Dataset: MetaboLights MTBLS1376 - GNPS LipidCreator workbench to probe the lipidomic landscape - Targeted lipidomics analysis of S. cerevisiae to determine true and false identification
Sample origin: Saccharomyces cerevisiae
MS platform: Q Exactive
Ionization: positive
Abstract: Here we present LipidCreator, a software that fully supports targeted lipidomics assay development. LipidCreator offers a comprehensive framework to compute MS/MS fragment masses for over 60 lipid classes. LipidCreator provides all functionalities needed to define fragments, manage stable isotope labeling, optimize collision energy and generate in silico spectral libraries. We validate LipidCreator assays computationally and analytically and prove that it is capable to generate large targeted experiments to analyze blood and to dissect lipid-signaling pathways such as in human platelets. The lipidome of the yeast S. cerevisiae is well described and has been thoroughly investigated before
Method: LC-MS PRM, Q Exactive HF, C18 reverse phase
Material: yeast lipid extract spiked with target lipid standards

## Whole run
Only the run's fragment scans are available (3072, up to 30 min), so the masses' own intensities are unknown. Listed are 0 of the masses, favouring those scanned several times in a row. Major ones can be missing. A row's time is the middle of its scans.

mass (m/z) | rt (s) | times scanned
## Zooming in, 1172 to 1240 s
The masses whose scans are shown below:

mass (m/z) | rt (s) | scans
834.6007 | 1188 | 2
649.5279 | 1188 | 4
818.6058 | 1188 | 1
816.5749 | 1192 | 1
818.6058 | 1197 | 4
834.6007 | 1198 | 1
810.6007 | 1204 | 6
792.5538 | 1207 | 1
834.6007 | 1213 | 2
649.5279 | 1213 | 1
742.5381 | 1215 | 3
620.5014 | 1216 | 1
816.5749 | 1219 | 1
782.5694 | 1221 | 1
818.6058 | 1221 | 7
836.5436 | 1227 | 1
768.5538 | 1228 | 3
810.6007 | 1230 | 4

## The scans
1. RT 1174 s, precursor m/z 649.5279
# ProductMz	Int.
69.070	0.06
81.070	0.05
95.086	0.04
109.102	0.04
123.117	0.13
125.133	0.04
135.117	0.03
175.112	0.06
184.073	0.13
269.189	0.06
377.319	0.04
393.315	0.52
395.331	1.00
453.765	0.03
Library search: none. No confident formula. Fragments with one fitting formula: 123.117 C9H15+, 69.070 C5H9+.

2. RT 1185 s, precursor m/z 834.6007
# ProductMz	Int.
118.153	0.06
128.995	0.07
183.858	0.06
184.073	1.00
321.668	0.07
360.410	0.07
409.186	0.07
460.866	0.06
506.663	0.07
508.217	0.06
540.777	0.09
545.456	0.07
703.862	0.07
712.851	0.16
[M+H]+ of PC 40:6, C48H84NO8P (rule-based lipid annotation). Only the total of carbons and double bonds is known.
Annotated peaks: m/z 545.456 C35H61O4+; m/z 128.995 CH6O5P+

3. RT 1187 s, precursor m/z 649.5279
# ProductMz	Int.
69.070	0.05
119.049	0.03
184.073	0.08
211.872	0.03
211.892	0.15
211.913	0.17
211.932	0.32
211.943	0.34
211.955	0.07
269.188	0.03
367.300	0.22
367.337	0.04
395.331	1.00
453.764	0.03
Ion formula probably C35H74N2O6P+.

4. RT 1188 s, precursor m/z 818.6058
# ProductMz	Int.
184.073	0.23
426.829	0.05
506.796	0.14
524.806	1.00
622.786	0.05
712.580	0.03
Ion formula probably C48H85NO7P+. The call may need more than this one scan. Some main peaks are unassigned, so the spectrum may be mixed.

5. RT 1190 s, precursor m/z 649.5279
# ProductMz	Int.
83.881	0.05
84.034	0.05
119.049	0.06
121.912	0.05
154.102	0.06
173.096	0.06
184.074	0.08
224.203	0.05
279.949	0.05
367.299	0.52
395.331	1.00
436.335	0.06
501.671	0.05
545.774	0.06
Ion formula probably C35H74N2O6P+. A better scan would help confirm this.

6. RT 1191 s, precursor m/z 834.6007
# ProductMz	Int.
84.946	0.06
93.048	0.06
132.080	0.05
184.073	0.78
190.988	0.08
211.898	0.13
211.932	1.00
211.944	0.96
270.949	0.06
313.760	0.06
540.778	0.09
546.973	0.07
Level 3: PC 40:6 | C48H84NO8P | [M+H]+.
Annotated peaks: m/z 132.080 C9H10N+

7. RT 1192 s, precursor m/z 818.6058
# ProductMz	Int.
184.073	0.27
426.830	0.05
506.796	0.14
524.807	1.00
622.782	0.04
Ion formula probably C48H85NO7P+. The call may need more than this one scan. Some main peaks are unassigned, so the spectrum may be mixed.

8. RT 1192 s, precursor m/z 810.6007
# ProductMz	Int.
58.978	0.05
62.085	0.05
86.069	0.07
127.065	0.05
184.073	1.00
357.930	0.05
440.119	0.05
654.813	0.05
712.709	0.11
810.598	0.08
Lipid: PC 38:4 (C46H84NO8P, [M+H]+).

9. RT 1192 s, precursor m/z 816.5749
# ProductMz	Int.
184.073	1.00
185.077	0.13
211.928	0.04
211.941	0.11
Likely the lipid PC 36:3;O2 (C44H82NO10P, [M+H]+).

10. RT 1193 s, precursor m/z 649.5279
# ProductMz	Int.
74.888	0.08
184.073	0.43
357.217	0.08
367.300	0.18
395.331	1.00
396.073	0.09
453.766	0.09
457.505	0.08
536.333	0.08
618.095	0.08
Ion formula probably C35H74N2O6P+. A better scan would help confirm this.

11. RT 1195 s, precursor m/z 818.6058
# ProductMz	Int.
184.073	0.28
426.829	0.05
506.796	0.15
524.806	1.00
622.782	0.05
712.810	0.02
Ion formula probably C48H85NO7P+. The call may need more than this one scan. Some main peaks are unassigned, so the spectrum may be mixed.

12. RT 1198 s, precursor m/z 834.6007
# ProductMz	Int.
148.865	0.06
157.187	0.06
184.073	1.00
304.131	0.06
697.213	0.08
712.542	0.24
PC 40:6, C48H84NO8P, [M+H]+; phosphatidylcholine by its class-specific fragments.
Annotated peaks: m/z 712.542 C44H75NO4P+; m/z 304.131 C13H23NO5P+

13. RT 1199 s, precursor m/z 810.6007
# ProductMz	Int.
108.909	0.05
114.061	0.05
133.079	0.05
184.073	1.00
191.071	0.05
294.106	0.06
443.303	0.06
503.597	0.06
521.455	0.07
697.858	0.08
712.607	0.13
Fragments are those of a phosphatidylcholine. Mass fits PC 38:4, C46H84NO8P, as [M+H]+.
Annotated peaks: m/z 191.071 C11H11O3+

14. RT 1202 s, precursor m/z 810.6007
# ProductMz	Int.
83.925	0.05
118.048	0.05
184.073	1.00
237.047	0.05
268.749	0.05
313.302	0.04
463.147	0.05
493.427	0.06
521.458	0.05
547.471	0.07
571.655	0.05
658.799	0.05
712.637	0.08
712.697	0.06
Fragments are those of a phosphatidylcholine. Mass fits PC 38:4, C46H84NO8P, as [M+H]+.
Annotated peaks: m/z 547.471 C35H63O4+; m/z 521.458 C33H61O4+

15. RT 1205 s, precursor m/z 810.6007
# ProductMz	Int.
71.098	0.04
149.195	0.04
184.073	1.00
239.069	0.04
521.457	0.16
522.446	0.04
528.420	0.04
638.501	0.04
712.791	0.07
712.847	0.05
[M+H]+ of PC 38:4, C46H84NO8P (rule-based lipid annotation).
Annotated peaks: m/z 521.457 C33H61O4+

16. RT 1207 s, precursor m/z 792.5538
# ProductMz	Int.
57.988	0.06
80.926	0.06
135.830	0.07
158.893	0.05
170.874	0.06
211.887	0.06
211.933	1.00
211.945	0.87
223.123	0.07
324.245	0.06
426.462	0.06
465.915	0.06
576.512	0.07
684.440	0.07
Ion formula probably C45H79NO8P+. Some main peaks are unassigned, so the spectrum may be mixed.

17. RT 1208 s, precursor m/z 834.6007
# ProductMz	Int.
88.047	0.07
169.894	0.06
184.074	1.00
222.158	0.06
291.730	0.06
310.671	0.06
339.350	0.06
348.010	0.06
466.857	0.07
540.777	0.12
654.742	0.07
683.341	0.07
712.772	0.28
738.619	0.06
Level 3: PC 40:6 | C48H84NO8P | [M+H]+.

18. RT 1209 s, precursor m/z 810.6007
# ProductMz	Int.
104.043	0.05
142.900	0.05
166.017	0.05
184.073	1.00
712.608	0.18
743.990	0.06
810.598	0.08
PC 38:4, C46H84NO8P, [M+H]+; phosphatidylcholine by its class-specific fragments.

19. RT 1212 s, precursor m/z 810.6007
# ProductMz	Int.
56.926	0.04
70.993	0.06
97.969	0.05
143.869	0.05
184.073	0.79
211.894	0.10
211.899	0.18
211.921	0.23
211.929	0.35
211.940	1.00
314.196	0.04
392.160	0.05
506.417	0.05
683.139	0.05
PC 38:4, C46H84NO8P, [M+H]+; phosphatidylcholine by its class-specific fragments.
Annotated peaks: m/z 314.196 C16H28NO5+

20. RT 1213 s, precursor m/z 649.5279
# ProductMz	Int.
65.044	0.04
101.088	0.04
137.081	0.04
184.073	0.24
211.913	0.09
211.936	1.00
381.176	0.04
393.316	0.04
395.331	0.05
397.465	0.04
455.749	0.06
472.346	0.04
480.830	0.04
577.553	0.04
Ion formula probably C35H74N2O6P+. Some main peaks are unassigned, so the spectrum may be mixed.

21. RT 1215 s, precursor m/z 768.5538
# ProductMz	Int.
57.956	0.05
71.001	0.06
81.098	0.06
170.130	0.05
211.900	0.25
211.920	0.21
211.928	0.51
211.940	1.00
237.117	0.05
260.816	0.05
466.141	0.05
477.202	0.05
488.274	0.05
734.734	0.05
Ion formula probably C43H79NO8P+. A better scan would help confirm this. Some main peaks are unassigned, so the spectrum may be mixed.

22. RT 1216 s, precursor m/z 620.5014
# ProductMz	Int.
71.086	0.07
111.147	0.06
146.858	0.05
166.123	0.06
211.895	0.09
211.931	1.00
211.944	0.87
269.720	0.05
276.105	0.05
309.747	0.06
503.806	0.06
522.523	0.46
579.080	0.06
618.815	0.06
The ion is C34H71NO6P+. Some main peaks are unassigned, so the spectrum may be mixed.

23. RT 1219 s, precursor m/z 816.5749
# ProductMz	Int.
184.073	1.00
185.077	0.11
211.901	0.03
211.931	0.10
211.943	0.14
Likely the lipid PC 36:3;O2 (C44H82NO10P, [M+H]+).

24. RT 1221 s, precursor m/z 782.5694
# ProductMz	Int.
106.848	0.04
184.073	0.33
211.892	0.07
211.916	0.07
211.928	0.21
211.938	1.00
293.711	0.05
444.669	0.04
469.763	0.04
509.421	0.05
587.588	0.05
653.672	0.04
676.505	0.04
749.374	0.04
Ion formula probably C44H81NO8P+. Some main peaks are unassigned, so the spectrum may be mixed.

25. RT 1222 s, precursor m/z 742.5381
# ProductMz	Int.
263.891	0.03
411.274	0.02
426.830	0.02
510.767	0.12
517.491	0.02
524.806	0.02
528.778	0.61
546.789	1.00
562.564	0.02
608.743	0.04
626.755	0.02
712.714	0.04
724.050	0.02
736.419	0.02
Ion formula probably C41H77NO8P+. The call may need more than this one scan. Some main peaks are unassigned, so the spectrum may be mixed.

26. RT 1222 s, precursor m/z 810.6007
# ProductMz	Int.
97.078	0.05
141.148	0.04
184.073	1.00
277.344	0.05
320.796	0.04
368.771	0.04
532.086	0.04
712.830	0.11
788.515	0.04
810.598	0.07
Lipid: PC 38:4 (C46H84NO8P, [M+H]+).

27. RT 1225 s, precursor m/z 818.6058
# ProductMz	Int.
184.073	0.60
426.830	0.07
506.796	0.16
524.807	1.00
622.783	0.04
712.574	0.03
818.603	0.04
ether phosphatidylcholine; PC O-40:7; C48H84NO7P; [M+H]+.

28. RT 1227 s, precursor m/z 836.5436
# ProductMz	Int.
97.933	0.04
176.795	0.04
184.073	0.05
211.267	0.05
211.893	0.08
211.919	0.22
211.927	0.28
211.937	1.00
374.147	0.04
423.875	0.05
Ion formula probably C46H79NO10P+.

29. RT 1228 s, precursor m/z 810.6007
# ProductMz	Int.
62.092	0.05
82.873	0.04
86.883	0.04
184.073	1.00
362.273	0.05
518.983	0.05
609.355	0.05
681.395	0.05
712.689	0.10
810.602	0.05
PC 38:4, C46H84NO8P, [M+H]+; phosphatidylcholine by its class-specific fragments.

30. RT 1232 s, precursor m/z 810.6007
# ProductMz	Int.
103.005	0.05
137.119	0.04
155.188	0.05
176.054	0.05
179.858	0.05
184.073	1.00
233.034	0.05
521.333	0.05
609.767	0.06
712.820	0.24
Fragments are those of a phosphatidylcholine. Mass fits PC 38:4, C46H84NO8P, as [M+H]+.

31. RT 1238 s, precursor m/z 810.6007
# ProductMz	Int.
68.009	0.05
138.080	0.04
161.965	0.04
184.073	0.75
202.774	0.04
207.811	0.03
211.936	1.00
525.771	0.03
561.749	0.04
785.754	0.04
Lipid: PC 38:4 (C46H84NO8P, [M+H]+).

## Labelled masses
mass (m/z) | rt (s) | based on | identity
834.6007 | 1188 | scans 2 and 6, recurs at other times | PC 40:6, C48H84NO8P [M+H]+ (perhaps background, or a peak's tail)
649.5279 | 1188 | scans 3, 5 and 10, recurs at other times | tentatively C35H74N2O6P+ (perhaps background, or a peak's tail)
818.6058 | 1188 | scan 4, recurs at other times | tentatively C48H85NO7P+ (the spectrum may be mixed) (perhaps background, or a peak's tail)
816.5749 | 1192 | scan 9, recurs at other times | likely PC 36:3;O2, C44H82NO10P [M+H]+ (perhaps background, or a peak's tail)
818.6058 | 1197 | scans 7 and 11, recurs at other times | tentatively C48H85NO7P+ (the spectrum may be mixed) (perhaps background, or a peak's tail)
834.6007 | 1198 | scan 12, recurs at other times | PC 40:6, C48H84NO8P [M+H]+ (perhaps background, or a peak's tail)
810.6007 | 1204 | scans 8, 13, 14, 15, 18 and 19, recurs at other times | PC 38:4, C46H84NO8P [M+H]+ (perhaps background, or a peak's tail)
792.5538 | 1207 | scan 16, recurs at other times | tentatively C45H79NO8P+ (the spectrum may be mixed) (perhaps background, or a peak's tail)
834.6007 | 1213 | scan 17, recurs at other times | PC 40:6, C48H84NO8P [M+H]+ (perhaps background, or a peak's tail)
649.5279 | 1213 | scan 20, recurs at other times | tentatively C35H74N2O6P+ (the spectrum may be mixed) (perhaps background, or a peak's tail)
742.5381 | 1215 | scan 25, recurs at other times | tentatively C41H77NO8P+ (the spectrum may be mixed) (perhaps background, or a peak's tail)
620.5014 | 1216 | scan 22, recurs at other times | probably C34H71NO6P+ (the spectrum may be mixed) (perhaps background, or a peak's tail)
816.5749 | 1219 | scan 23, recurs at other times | likely PC 36:3;O2, C44H82NO10P [M+H]+ (perhaps background, or a peak's tail)
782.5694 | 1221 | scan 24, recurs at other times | tentatively C44H81NO8P+ (the spectrum may be mixed) (perhaps background, or a peak's tail)
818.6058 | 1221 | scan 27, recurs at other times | PC O-40:7, C48H84NO7P [M+H]+ (perhaps background, or a peak's tail)
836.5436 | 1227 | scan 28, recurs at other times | tentatively C46H79NO10P+ (perhaps background, or a peak's tail)
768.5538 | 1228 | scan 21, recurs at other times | tentatively C43H79NO8P+ (the spectrum may be mixed) (perhaps background, or a peak's tail)
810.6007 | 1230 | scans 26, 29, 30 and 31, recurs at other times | PC 38:4, C46H84NO8P [M+H]+ (perhaps background, or a peak's tail)